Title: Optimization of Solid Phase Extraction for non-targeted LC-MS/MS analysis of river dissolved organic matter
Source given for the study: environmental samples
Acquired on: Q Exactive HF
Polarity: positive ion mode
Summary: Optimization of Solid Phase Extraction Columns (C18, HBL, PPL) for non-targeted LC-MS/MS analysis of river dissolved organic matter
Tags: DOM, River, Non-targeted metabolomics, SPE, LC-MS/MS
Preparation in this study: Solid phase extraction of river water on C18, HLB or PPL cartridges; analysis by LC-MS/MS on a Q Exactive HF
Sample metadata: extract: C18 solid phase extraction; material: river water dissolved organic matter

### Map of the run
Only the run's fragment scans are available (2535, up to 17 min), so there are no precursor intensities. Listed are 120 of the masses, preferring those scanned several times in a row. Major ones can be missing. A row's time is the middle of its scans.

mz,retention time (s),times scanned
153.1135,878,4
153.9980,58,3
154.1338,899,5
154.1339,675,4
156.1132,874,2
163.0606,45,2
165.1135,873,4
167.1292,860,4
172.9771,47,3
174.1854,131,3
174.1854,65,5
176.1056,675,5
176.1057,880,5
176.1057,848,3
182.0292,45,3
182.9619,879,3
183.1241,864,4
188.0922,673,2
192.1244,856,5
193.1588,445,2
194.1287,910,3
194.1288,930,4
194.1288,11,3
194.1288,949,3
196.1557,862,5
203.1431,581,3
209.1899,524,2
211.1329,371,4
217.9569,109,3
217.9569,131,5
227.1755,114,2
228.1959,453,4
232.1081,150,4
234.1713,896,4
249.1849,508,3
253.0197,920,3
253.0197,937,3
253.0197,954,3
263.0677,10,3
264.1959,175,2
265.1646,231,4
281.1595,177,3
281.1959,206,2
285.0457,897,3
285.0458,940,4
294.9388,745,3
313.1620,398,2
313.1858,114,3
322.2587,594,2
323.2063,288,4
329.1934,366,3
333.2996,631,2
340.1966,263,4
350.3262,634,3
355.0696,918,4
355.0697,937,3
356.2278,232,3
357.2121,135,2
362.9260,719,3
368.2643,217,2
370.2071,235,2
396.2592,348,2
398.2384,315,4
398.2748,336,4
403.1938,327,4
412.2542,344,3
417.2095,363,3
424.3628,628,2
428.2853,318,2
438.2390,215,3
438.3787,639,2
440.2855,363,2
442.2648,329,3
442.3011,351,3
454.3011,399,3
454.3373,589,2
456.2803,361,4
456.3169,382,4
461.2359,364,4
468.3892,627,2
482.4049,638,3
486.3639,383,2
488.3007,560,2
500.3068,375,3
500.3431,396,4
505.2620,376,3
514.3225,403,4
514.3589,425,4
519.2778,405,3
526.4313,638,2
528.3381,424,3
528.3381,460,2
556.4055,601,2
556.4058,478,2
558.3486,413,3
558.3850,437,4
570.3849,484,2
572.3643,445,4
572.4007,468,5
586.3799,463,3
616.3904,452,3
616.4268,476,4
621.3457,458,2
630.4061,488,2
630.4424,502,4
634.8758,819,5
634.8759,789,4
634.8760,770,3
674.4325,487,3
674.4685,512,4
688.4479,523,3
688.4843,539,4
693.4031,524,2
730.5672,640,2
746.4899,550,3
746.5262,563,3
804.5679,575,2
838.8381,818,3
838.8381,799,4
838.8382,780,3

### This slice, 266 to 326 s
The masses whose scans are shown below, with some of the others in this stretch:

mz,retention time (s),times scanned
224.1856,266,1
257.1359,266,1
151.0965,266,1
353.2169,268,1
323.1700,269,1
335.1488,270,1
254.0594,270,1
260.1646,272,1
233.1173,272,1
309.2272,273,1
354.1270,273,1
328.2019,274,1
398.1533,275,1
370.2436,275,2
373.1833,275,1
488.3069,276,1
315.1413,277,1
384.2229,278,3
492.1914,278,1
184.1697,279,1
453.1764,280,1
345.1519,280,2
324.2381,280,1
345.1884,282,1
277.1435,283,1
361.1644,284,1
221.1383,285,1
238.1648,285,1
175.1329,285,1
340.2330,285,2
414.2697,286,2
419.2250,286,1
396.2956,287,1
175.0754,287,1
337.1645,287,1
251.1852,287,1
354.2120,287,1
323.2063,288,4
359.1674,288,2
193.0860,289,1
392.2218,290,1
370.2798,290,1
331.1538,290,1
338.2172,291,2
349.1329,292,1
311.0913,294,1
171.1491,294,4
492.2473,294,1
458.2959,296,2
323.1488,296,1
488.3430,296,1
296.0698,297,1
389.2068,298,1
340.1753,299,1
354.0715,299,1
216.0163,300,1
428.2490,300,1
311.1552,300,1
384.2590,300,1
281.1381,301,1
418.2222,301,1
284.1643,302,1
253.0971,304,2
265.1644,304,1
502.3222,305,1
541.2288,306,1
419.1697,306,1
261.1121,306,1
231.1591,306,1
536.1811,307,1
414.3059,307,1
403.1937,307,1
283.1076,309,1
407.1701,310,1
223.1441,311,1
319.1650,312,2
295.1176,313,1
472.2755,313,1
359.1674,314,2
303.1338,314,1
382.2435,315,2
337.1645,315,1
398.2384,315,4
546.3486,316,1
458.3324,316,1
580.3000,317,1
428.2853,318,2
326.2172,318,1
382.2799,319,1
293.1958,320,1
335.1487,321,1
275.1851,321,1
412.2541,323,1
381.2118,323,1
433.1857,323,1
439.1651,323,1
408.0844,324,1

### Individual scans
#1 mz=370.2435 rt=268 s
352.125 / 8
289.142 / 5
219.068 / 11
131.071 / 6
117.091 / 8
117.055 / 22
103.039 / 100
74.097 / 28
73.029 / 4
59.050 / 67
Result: The ion is C16H36NO8+. Class: Carboxylic acids and derivatives.
Assigned peaks: 59.050 C3H7O+ | 73.029 C3H5O2+ | 103.039 C4H7O3+ | 117.055 C5H9O3+ | 117.091 C6H13O2+ | 131.071 C6H11O3+

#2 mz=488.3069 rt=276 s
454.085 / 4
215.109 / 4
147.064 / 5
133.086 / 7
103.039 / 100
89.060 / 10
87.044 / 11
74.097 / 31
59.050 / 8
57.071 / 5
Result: The ion is C21H46NO11+. Class: Carboxylic acids and derivatives.
Assigned peaks: 57.071 C4H9+ | 59.050 C3H7O+ | 87.044 C4H7O2+ | 89.060 C4H9O2+ | 103.039 C4H7O3+ | 133.086 C6H13O3+ | 147.064 C6H11O4+

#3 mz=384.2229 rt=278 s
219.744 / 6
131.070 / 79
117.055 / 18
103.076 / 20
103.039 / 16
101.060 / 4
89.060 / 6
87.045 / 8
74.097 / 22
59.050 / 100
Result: The ion is C16H34NO9+. Class: Carboxylic acids and derivatives.
Assigned peaks: 59.050 C3H7O+ | 87.045 C4H7O2+ | 89.060 C4H9O2+ | 103.039 C4H7O3+ | 103.076 C5H11O2+ | 117.055 C5H9O3+ | 131.070 C6H11O3+

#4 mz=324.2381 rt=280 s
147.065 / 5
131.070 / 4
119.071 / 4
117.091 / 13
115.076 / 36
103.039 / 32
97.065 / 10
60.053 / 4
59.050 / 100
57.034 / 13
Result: Ion C15H34NO6+, likely [M+NH4]+ of C15H30O6; structure open.
Assigned peaks: 57.034 C3H5O+ | 59.050 C3H7O+ | 97.065 C6H9O+ | 103.039 C4H7O3+ | 115.076 C6H11O2+ | 117.091 C6H13O2+ | 119.071 C5H11O3+ | 131.070 C6H11O3+ | 147.065 C6H11O4+

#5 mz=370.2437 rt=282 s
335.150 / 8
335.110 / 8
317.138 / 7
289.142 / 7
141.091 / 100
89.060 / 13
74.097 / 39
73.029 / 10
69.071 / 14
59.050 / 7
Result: The ion is C16H36NO8+. Class: Carboxylic acids and derivatives. This scan alone may not settle the call.
Assigned peaks: 59.050 C3H7O+ | 69.071 C5H9+ | 73.029 C3H5O2+ | 89.060 C4H9O2+ | 141.091 C8H13O2+

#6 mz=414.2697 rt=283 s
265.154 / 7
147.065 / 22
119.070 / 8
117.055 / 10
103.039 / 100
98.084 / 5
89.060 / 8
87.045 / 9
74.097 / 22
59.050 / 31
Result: The ion is C18H40NO9+.
Assigned peaks: 59.050 C3H7O+ | 87.045 C4H7O2+ | 89.060 C4H9O2+ | 103.039 C4H7O3+ | 117.055 C5H9O3+ | 119.070 C5H11O3+ | 147.065 C6H11O4+

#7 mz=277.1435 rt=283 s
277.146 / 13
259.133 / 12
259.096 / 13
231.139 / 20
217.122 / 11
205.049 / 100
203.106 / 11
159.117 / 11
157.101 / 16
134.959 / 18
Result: The ion is C16H21O4+.
Assigned peaks: 157.101 C12H13+ | 159.117 C12H15+ | 203.106 C13H15O2+ loss of C3H6O2 | 205.049 C11H9O4+ loss of C5H12 | 217.122 C14H17O2+ loss of C2H4O2 | 231.139 C15H19O2+ loss of CH2O2 | 259.133 C16H19O3+ loss of H2O | 277.146 C16H21O4+ precursor

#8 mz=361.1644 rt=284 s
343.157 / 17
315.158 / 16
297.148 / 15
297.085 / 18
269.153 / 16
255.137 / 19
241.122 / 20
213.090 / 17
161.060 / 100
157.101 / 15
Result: Tentatively Triptolide, CC(C)C12OC1C1OC13C1(C)CCC4=C(COC4=O)C1CC1OC13C2O (C20H24O6, [M+H]+).
Assigned peaks: 157.101 C12H13+ | 161.060 C10H9O2+ | 241.122 C16H17O2+ | 269.153 C18H21O2+ loss of C2H4O4 | 297.148 C19H21O3+ loss of CH2O2 + H2O
Candidates for C20H24O6 [M+H]+, with the chance of each: Triptolide, CC(C)C12OC1C1OC13C1(C)CCC4=C(COC4=O)C1CC1OC13C2O: 63% | C=C1CCC2C(=C)C(=O)OC2C=C(C)CC2C=C(CCC1OO)C(=O)O2: 5% | not listed: 32%

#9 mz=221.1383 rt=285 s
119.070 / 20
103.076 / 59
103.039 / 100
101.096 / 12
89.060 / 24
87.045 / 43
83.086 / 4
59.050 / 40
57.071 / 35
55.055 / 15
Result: Ion C10H21O5+, likely [M+H]+ of C10H20O5; structure open.
Assigned peaks: 55.055 C4H7+ | 57.071 C4H9+ | 59.050 C3H7O+ | 83.086 C6H11+ | 87.045 C4H7O2+ | 89.060 C4H9O2+ | 101.096 C6H13O+ | 103.039 C4H7O3+ | 103.076 C5H11O2+ | 119.070 C5H11O3+
Candidates for C10H20O5 [M+H]+, with the chance of each: 2-[2-(2-butoxyethoxy)ethoxy]acetic acid, CCCCOCCOCCOCC(=O)O: 34% | not listed: 66%

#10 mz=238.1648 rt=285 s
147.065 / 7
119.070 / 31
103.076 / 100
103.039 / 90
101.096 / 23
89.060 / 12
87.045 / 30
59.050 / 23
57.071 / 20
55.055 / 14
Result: Elutes with scan 9, and the two masses fit one molecule, C10H20O5, as [M+H]+ there and [M+NH4]+ here. The ion is then C10H24NO5+.
Assigned peaks: 55.055 C4H7+ | 57.071 C4H9+ | 59.050 C3H7O+ | 87.045 C4H7O2+ | 89.060 C4H9O2+ | 101.096 C6H13O+ | 103.039 C4H7O3+ | 103.076 C5H11O2+ | 119.070 C5H11O3+
Candidates for C10H20O5 [M+NH4]+, with the chance of each: 2-[2-(2-butoxyethoxy)ethoxy]acetic acid, CCCCOCCOCCOCC(=O)O: 42% | not listed: 58%

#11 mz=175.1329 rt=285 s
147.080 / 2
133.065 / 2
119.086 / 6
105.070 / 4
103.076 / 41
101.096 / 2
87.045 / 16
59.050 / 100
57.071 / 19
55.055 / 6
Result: The ion is C9H19O3+.
Assigned peaks: 55.055 C4H7+ | 57.071 C4H9+ | 59.050 C3H7O+ | 87.045 C4H7O2+ loss of C5H12O | 103.076 C5H11O2+ loss of C4H8O | 105.070 C8H9+

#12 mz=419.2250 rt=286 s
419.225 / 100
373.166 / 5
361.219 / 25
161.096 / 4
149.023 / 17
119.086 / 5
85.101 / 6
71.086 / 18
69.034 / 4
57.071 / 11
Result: Tentatively CC(C)(C)OC(=O)COCCOCCOCCOCCOCCOCCO (C18H36O9, [M+Na]+). Another ion of the same compound would help confirm this.
Assigned peaks: 57.071 C4H9+ | 69.034 C4H5O+ | 71.086 C5H11+ | 85.101 C6H13+ | 119.086 C9H11+ | 149.023 C8H5O3+ | 161.096 C11H13O+ | 361.219 C16H34NaO7+ loss of C2H2O2 | 419.225 C18H36NaO9+ precursor

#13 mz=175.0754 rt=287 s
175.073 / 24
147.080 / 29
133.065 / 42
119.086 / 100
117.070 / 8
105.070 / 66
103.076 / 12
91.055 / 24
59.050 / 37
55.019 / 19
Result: The ion is C11H11O2+.
Assigned peaks: 55.019 C3H3O+ | 59.050 C3H7O+ | 91.055 C7H7+ loss of C4H4O2 | 105.070 C8H9+ loss of C3H2O2 | 117.070 C9H9+ loss of C2H2O2 | 119.086 C9H11+ loss of C2O2 | 133.065 C9H9O+ loss of C2H2O | 147.080 C10H11O+ loss of CO

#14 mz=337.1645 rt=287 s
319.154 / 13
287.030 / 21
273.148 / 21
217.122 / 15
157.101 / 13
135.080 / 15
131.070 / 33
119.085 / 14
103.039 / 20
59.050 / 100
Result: Ion C18H25O6+, likely [M+H]+ of C18H24O6; structure open.
Assigned peaks: 59.050 C3H7O+ | 103.039 C4H7O3+ | 119.085 C9H11+ | 131.070 C6H11O3+ | 135.080 C9H11O+ | 157.101 C12H13+ | 217.122 C14H17O2+ | 273.148 C17H21O3+ loss of CH2O2 + H2O | 319.154 C18H23O5+ loss of H2O
Candidates for C18H24O6 [M+H]+, with the chance of each: CC(O)C1OC(=O)CC2C3(C)CCCC4(C)C(=O)OC(C43)C3OC132 (in silico): 13% | COC1OC(=O)C=C2C3(C)CCCC(C)(C(C)=O)C3C(O)C3OC213: 4% | not listed: 83%

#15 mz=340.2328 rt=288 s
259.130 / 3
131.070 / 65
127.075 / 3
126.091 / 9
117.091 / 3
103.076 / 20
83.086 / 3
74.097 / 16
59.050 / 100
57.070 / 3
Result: Ion C15H34NO7+, likely [M+NH4]+ of C15H30O7; structure open. Class: Organooxygen compounds.
Assigned peaks: 59.050 C3H7O+ | 103.076 C5H11O2+ | 131.070 C6H11O3+
Candidates for C15H30O7 [M+NH4]+, with the chance of each: CC(O)COC(C)COC(C)COC(C)COC(C)C(=O)O (in silico): 17% | not listed: 83%

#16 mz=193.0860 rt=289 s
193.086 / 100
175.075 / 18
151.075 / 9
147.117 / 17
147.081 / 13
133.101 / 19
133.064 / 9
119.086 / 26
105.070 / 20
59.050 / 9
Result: The ion is C11H13O3+.
Assigned peaks: 59.050 C3H7O+ | 105.070 C8H9+ loss of C3H4O3 | 119.086 C9H11+ loss of C2H2O3 | 133.064 C9H9O+ loss of C2H4O2 | 147.081 C10H11O+ loss of CH2O2 | 151.075 C9H11O2+ loss of C2H2O | 175.075 C11H11O2+ loss of H2O | 193.086 C11H13O3+ precursor

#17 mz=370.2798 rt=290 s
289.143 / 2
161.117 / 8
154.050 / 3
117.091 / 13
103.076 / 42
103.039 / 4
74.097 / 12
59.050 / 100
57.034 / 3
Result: Ion C17H40NO7+, likely [M+NH4]+ of C17H36O7; structure open. Class: Organooxygen compounds.
Assigned peaks: 59.050 C3H7O+ | 103.076 C5H11O2+ | 117.091 C6H13O2+ | 161.117 C8H17O3+
Candidates for C17H36O7 [M+NH4]+, with the chance of each: CC(O)COC(C)COC(C)COC(C)COC(C)COCCO (in silico): 10% | CC(CO)OCC(C)OCC(C)OCC(C)OCC(C)OCCO (in silico): 3% | not listed: 87%

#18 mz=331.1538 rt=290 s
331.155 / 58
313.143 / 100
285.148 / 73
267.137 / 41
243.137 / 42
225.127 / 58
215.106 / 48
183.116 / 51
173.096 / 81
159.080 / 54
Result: The ion is C19H23O5+.
Assigned peaks: 159.080 C11H11O+ | 173.096 C12H13O+ | 183.116 C14H15+ | 215.106 C14H15O2+ | 285.148 C18H21O3+ loss of CH2O2 | 331.155 C19H23O5+ precursor

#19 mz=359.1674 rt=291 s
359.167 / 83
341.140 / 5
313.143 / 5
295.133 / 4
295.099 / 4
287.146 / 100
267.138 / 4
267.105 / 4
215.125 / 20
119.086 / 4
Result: Ion C15H28NaO8+, likely [M+Na]+ of C15H28O8; structure open.
Assigned peaks: 215.125 C9H20NaO4+ | 287.146 C12H24NaO6+ loss of C3H4O2 | 359.167 C15H28NaO8+ precursor
Candidates for C15H28O8 [M+Na]+, with the chance of each: C=COCCOCCOCCOCCOCCOCCC(=O)O: 18% | O=C(O)CCOCCOCCCCCOCCOCCC(=O)O (in silico): 3% | not listed: 79%

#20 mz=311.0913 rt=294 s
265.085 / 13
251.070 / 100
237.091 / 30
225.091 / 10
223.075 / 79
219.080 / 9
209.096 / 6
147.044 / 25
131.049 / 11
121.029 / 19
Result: Ion C18H15O5+, likely [M+H]+ of C18H14O5; structure open.
Assigned peaks: 121.029 C7H5O2+ | 131.049 C9H7O+ | 147.044 C9H7O2+ | 209.096 C15H13O+ | 219.080 C16H11O+ loss of C2H4O4 | 223.075 C15H11O2+ loss of C3H4O3 | 225.091 C15H13O2+ loss of C3H2O3 | 237.091 C16H13O2+ loss of C2H2O3 | 251.070 C16H11O3+ loss of C2H4O2

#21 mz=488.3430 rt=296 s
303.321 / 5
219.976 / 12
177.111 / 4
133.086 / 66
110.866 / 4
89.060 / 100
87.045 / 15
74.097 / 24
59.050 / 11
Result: The ion is C22H50NO10+. Class: Organooxygen compounds.
Assigned peaks: 59.050 C3H7O+ | 87.045 C4H7O2+ | 89.060 C4H9O2+ | 133.086 C6H13O3+

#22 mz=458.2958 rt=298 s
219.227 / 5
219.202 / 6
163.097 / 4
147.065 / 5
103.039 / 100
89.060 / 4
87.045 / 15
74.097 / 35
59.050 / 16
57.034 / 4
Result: The ion is C20H44NO10+.
Assigned peaks: 59.050 C3H7O+ | 87.045 C4H7O2+ | 89.060 C4H9O2+ | 103.039 C4H7O3+ | 147.065 C6H11O4+ | 163.097 C7H15O4+

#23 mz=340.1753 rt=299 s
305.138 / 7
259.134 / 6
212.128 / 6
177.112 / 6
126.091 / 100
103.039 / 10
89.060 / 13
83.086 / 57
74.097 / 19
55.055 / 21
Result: Ion formula probably C17H26NO6+. Another ion of the same compound would help confirm this.
Assigned peaks: 55.055 C4H7+ | 83.086 C6H11+ | 89.060 C4H9O2+ | 103.039 C4H7O3+ | 177.112 C8H17O4+ | 212.128 C11H18NO3+

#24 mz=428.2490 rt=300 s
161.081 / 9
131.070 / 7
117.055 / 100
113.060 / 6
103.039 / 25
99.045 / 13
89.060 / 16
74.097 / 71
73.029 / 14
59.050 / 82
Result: The ion is C18H38NO10+.
Assigned peaks: 59.050 C3H7O+ | 73.029 C3H5O2+ | 89.060 C4H9O2+ | 99.045 C5H7O2+ | 103.039 C4H7O3+ | 113.060 C6H9O2+ | 117.055 C5H9O3+ | 131.070 C6H11O3+ | 161.081 C7H13O4+

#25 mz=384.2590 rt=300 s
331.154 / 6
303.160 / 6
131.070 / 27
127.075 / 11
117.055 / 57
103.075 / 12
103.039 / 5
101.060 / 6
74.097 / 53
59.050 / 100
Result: The ion is C17H38NO8+.
Assigned peaks: 59.050 C3H7O+ | 101.060 C5H9O2+ | 103.039 C4H7O3+ | 103.075 C5H11O2+ | 117.055 C5H9O3+ | 127.075 C7H11O2+ | 131.070 C6H11O3+

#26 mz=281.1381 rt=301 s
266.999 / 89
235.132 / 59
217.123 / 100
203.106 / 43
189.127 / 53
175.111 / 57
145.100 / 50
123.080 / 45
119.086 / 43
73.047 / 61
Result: The ion is C15H21O5+.
Assigned peaks: 119.086 C9H11+ | 123.080 C8H11O+ | 175.111 C12H15O+ | 203.106 C13H15O2+ loss of C2H6O3 | 217.123 C14H17O2+ loss of CH2O2 + H2O

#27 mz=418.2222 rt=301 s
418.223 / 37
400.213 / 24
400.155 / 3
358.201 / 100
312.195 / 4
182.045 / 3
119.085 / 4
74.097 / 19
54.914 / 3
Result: The ion is C23H32NO6+.
Assigned peaks: 74.097 C4H12N+ | 119.085 C9H11+ | 358.201 C21H28NO4+ loss of C2H4O2 | 400.213 C23H30NO5+ loss of H2O | 418.223 C23H32NO6+ precursor

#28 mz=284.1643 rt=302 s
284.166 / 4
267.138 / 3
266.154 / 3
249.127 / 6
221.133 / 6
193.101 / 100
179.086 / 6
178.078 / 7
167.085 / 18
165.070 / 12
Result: The ion is C18H22NO2+. Class: Benzene and substituted derivatives.
Assigned peaks: 165.070 C13H9+ | 167.085 C13H11+ | 179.086 C14H11+ | 193.101 C15H13+ loss of C3H9NO2 | 221.133 C17H17+ loss of CH5NO2 | 249.127 C18H17O+ loss of H2O + NH3 | 284.166 C18H22NO2+ precursor

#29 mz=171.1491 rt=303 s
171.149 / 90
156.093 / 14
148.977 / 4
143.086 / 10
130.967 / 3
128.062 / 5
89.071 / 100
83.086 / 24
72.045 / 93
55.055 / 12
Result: Ion C9H19N2O+, likely [M+H]+ of C9H18N2O; structure open.
Assigned peaks: 55.055 C4H7+ | 72.045 C3H6NO+ loss of C6H13N | 83.086 C6H11+ loss of C3H8N2O | 89.071 C3H9N2O+ loss of C6H10 | 171.149 C9H19N2O+ precursor
Candidates for C9H18N2O [M+H]+, with the chance of each: 3-Cyclohexyl-1,1-dimethylurea, CN(C)C(=O)NC1CCCCC1: 23% | not listed: 77%

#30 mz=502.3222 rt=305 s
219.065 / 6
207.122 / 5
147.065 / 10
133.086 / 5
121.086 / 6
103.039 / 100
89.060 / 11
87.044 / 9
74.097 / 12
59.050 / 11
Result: Ion C22H48NO11+, likely [M+NH4]+ of C22H44O11; structure open.
Assigned peaks: 59.050 C3H7O+ | 87.044 C4H7O2+ | 89.060 C4H9O2+ | 103.039 C4H7O3+ | 121.086 C5H13O3+ | 133.086 C6H13O3+ | 147.065 C6H11O4+ | 207.122 C9H19O5+ | 219.065 C12H11O4+
Candidates for C22H44O11 [M+NH4]+, with the chance of each: CC(C)(C)OC(=O)COCCOCCOCCOCCOCCOCCOCCOCCO: 34% | COCCOCCOCCOCCOCCOCCOCCOCCOCC(=O)OC(C)C (in silico): 6% | not listed: 60%

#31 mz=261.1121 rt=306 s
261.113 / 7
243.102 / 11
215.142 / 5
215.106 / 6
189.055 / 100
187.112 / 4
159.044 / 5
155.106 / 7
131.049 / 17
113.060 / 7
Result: Ion C15H17O4+, likely [M+H]+ of C15H16O4; structure open. Class: Coumarins and derivatives.
Assigned peaks: 113.060 C6H9O2+ | 131.049 C9H7O+ | 159.044 C10H7O2+ | 187.112 C13H15O+ loss of C2H2O3 | 189.055 C11H9O3+ loss of C4H8O | 215.106 C14H15O2+ loss of CH2O2 | 243.102 C15H15O3+ loss of H2O | 261.113 C15H17O4+ precursor

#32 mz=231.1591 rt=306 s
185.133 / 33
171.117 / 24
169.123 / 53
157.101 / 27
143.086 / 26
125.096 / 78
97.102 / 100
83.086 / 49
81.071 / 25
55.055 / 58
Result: The ion is C12H23O4+.
Assigned peaks: 55.055 C4H7+ | 81.071 C6H9+ | 83.086 C6H11+ | 97.102 C7H13+ | 125.096 C8H13O+ | 143.086 C11H11+ | 169.123 C10H17O2+ loss of C2H6O2

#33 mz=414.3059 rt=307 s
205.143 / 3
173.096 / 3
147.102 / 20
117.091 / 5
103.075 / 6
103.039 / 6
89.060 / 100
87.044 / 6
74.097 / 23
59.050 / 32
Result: The ion is C19H44NO8+. Class: Organooxygen compounds.
Assigned peaks: 59.050 C3H7O+ | 87.044 C4H7O2+ | 89.060 C4H9O2+ | 103.039 C4H7O3+ | 103.075 C5H11O2+ | 117.091 C6H13O2+ | 147.102 C7H15O3+

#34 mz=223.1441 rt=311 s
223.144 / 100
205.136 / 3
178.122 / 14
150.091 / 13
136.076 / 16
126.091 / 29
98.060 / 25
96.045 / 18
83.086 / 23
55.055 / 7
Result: The ion is C12H19N2O2+.
Assigned peaks: 55.055 C4H7+ | 83.086 C6H11+ | 96.045 C5H6NO+ | 98.060 C5H8NO+ | 126.091 C7H12NO+ loss of C5H7NO | 136.076 C8H10NO+ loss of C4H9NO | 150.091 C9H12NO+ loss of C3H7NO | 178.122 C11H16NO+ loss of CH3NO | 223.144 C12H19N2O2+ precursor

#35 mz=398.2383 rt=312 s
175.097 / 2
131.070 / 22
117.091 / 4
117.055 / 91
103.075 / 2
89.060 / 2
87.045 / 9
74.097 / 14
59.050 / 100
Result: Ion C17H36NO9+, likely [M+NH4]+ of C17H32O9; structure open. Class: Carboxylic acids and derivatives.
Assigned peaks: 59.050 C3H7O+ | 87.045 C4H7O2+ | 117.055 C5H9O3+ | 131.070 C6H11O3+

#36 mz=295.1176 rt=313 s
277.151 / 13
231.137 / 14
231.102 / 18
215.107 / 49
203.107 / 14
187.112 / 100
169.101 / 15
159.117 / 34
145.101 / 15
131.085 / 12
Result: Ion C15H19O6+, likely [M+H]+ of C15H18O6; structure open.
Assigned peaks: 131.085 C10H11+ | 145.101 C11H13+ | 159.117 C12H15+ | 169.101 C13H13+ | 187.112 C13H15O+ | 203.107 C13H15O2+ loss of C2H4O4 | 215.107 C14H15O2+ loss of CH4O4 | 231.102 C14H15O3+ loss of CH2O2 + H2O

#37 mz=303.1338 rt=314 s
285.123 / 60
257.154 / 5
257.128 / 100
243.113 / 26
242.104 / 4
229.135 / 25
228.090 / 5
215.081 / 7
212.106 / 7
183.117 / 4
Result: Ion C16H19N2O4+, likely [M+H]+ of C16H18N2O4; structure open.
Assigned peaks: 183.117 C14H15+ | 215.081 C12H11N2O2+ loss of C4H8O2 | 229.135 C14H17N2O+ loss of C2H2O3 | 243.113 C14H15N2O2+ loss of C2H4O2 | 257.128 C15H17N2O2+ loss of CH2O2
Candidates for C16H18N2O4 [M+H]+, with the chance of each: C=CC1=C(C)C(=CC2=C(C)C(CCC(=O)O)C(=O)N2)NC1=O: 8% | C=CC1=C(C)C(=O)NC1=CC1=C(C)C(CCC(=O)O)C(=O)N1: 5% | not listed: 87%

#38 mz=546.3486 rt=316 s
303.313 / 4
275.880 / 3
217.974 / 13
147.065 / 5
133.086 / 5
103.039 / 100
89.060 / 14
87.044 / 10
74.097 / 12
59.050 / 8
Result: Ion C24H52NO12+, likely [M+NH4]+ of C24H48O12; structure open. Class: Carboxylic acids and derivatives.
Assigned peaks: 59.050 C3H7O+ | 87.044 C4H7O2+ | 89.060 C4H9O2+ | 103.039 C4H7O3+ | 133.086 C6H13O3+ | 147.065 C6H11O4+
Candidates for C24H48O12 [M+NH4]+, with the chance of each: CC(C)(C)OC(=O)COCCOCCOCCOCCOCCOCCOCCOCCOCCO: 49% | not listed: 51%

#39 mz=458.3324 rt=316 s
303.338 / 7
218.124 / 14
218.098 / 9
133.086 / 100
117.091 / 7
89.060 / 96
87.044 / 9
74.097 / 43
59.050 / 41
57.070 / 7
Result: The ion is C21H48NO9+. Class: Organooxygen compounds.
Assigned peaks: 57.070 C4H9+ | 59.050 C3H7O+ | 87.044 C4H7O2+ | 89.060 C4H9O2+ | 117.091 C6H13O2+ | 133.086 C6H13O3+

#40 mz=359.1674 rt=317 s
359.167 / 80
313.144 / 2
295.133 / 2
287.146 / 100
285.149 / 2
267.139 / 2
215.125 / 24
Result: Ion C15H28NaO8+, likely [M+Na]+ of C15H28O8; structure open.
Assigned peaks: 215.125 C9H20NaO4+ | 287.146 C12H24NaO6+ loss of C3H4O2 | 359.167 C15H28NaO8+ precursor
Candidates for C15H28O8 [M+Na]+, with the chance of each: C=COCCOCCOCCOCCOCCOCCC(=O)O: 19% | O=C(O)CCOCCOCCCCCOCCOCCC(=O)O (in silico): 3% | not listed: 78%

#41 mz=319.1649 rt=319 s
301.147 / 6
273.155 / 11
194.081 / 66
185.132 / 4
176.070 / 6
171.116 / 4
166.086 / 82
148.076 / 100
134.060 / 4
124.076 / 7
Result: Ion C17H23N2O4+, likely [M+H]+ of C17H22N2O4; structure open.
Assigned peaks: 124.076 C7H10NO+ | 148.076 C9H10NO+ | 166.086 C9H12NO2+ | 176.070 C10H10NO2+ | 185.132 C14H17+ | 194.081 C10H12NO3+

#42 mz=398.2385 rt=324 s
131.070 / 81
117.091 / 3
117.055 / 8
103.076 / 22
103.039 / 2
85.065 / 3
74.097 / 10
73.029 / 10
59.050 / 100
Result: Ion C17H36NO9+, likely [M+NH4]+ of C17H32O9; structure open. Class: Carboxylic acids and derivatives.
Assigned peaks: 59.050 C3H7O+ | 73.029 C3H5O2+ | 103.076 C5H11O2+ | 117.055 C5H9O3+ | 131.070 C6H11O3+

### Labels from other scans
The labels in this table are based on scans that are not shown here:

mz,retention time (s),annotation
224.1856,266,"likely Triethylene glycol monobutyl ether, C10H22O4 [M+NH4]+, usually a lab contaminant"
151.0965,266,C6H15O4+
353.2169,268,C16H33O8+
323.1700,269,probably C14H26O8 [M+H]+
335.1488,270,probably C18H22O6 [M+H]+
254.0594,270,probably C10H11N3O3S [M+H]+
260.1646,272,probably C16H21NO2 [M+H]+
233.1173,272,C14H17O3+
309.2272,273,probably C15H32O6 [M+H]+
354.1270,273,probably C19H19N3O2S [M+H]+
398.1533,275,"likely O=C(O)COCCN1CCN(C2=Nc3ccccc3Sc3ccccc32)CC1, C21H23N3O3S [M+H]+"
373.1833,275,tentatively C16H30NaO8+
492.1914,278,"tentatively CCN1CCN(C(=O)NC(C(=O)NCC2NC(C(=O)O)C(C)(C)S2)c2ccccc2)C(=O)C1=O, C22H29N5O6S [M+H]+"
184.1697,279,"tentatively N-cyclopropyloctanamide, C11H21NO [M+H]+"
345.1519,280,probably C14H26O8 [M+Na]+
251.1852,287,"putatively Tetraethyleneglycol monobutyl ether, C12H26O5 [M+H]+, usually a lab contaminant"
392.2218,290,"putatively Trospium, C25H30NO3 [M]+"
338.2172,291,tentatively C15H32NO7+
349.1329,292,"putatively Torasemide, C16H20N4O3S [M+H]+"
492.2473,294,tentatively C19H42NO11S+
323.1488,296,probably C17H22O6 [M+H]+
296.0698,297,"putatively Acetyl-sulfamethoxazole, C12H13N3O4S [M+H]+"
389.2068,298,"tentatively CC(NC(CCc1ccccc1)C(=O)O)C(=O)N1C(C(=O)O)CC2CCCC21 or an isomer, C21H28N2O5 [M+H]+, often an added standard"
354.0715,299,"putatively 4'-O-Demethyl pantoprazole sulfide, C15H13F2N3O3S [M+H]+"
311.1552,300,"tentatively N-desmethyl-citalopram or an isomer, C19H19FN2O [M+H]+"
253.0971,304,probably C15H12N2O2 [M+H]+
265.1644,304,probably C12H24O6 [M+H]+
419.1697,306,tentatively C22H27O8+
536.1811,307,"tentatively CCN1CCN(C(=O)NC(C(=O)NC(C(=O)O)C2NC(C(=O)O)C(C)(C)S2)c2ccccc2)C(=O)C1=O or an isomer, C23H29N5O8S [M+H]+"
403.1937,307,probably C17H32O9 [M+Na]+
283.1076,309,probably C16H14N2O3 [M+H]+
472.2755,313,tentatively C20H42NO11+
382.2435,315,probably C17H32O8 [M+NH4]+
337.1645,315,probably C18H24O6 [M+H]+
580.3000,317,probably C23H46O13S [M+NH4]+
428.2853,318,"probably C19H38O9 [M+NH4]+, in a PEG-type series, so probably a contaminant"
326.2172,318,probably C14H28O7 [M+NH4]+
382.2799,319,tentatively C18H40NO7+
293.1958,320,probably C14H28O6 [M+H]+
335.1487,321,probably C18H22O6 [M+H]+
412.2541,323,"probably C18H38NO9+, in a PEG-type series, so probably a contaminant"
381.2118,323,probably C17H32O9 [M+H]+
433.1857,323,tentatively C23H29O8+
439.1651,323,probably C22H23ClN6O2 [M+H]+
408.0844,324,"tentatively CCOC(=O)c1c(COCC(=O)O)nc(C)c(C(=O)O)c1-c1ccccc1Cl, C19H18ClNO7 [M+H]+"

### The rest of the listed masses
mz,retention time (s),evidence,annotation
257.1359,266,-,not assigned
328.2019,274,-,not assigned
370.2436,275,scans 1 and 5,"C16H36NO8+, in a PEG-type series, so probably a contaminant"
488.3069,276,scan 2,C21H46NO11+
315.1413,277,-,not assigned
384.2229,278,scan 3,C16H34NO9+
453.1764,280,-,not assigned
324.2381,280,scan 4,probably C15H30O6 [M+NH4]+
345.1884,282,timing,"probably [M+Na]+ of the molecule that gives 340.2330 (C15H30O7), in a PEG-type series, so probably a contaminant"
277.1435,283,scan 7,C16H21O4+
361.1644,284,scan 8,"tentatively Triptolide, C20H24O6 [M+H]+"
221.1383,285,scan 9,probably C10H20O5 [M+H]+
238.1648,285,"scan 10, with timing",probably [M+NH4]+ of the molecule that gives 221.1383 (C10H20O5)
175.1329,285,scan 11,C9H19O3+
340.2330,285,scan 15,"probably C15H30O7 [M+NH4]+, in a PEG-type series, so probably a contaminant"
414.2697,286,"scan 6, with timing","probably [M+NH4]+ of the molecule that gives 419.2250 (tentatively CC(C)(C)OC(=O)COCCOCCOCCOCCOCCOCCO), usually a lab contaminant"
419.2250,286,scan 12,"tentatively CC(C)(C)OC(=O)COCCOCCOCCOCCOCCOCCO, C18H36O9 [M+Na]+, usually a lab contaminant"
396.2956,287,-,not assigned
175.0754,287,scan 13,C11H11O2+
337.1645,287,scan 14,probably C18H24O6 [M+H]+
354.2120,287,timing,probably [M+NH4]+ of the molecule that gives 359.1674 (C15H28O8)
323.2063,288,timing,"probably [M+H]+ of the molecule that gives 340.2330 (C15H30O7), in a PEG-type series, so probably a contaminant"
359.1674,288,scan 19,probably C15H28O8 [M+Na]+
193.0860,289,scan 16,C11H13O3+
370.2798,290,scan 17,probably C17H36O7 [M+NH4]+
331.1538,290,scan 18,C19H23O5+
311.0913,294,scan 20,probably C18H14O5 [M+H]+
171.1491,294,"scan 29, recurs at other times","probably C9H18N2O [M+H]+ (perhaps background, or a peak's tail)"
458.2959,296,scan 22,"C20H44NO10+, in a PEG-type series, so probably a contaminant"
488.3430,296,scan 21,C22H50NO10+
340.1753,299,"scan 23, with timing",probably [M+NH4]+ of the molecule that gives 323.1488 (C17H22O6)
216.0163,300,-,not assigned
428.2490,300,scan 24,C18H38NO10+
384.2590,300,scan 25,"C17H38NO8+, in a PEG-type series, so probably a contaminant"
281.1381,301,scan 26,C15H21O5+
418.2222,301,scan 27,C23H32NO6+
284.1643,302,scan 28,C18H22NO2+
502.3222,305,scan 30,"probably C22H44O11 [M+NH4]+, in a PEG-type series, so probably a contaminant"
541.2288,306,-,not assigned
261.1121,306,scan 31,probably C15H16O4 [M+H]+
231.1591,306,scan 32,C12H23O4+
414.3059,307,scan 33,C19H44NO8+
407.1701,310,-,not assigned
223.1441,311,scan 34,C12H19N2O2+
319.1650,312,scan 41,probably C17H22N2O4 [M+H]+
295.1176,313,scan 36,probably C15H18O6 [M+H]+
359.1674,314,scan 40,probably C15H28O8 [M+Na]+
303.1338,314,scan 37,probably C16H18N2O4 [M+H]+
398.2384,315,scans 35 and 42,"probably C17H32O9 [M+NH4]+, in a PEG-type series, so probably a contaminant"
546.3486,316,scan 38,"probably C24H48O12 [M+NH4]+, in a PEG-type series, so probably a contaminant"
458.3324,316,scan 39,C21H48NO9+
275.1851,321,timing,probably [M+H-H2O]+ of the molecule that gives 293.1958 (C14H28O6)

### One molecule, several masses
- At 285 s, 2 masses probably come from one molecule, C10H20O5: 221.1383 [M+H]+ and 238.1648 [M+NH4]+.
- At 285 s, 3 masses probably come from one molecule, C15H30O7, in a PEG-type series, so probably a contaminant: 340.2330 [M+NH4]+, 323.2063 [M+H]+ and 345.1884 [M+Na]+.
- At 286 s, 2 masses probably come from one molecule, tentatively CC(C)(C)OC(=O)COCCOCCOCCOCCOCCOCCO (C18H36O9), usually a lab contaminant: 419.2250 [M+Na]+ and 414.2697 [M+NH4]+.
- At 288 s, 2 masses probably come from one molecule, C15H28O8: 359.1674 [M+Na]+ and 354.2120 [M+NH4]+.
- At 296 s, 2 masses probably come from one molecule, C17H22O6: 323.1488 [M+H]+ and 340.1753 [M+NH4]+.
- At 320 s, 2 masses probably come from one molecule, C14H28O6: 293.1958 [M+H]+ and 275.1851 [M+H-H2O]+.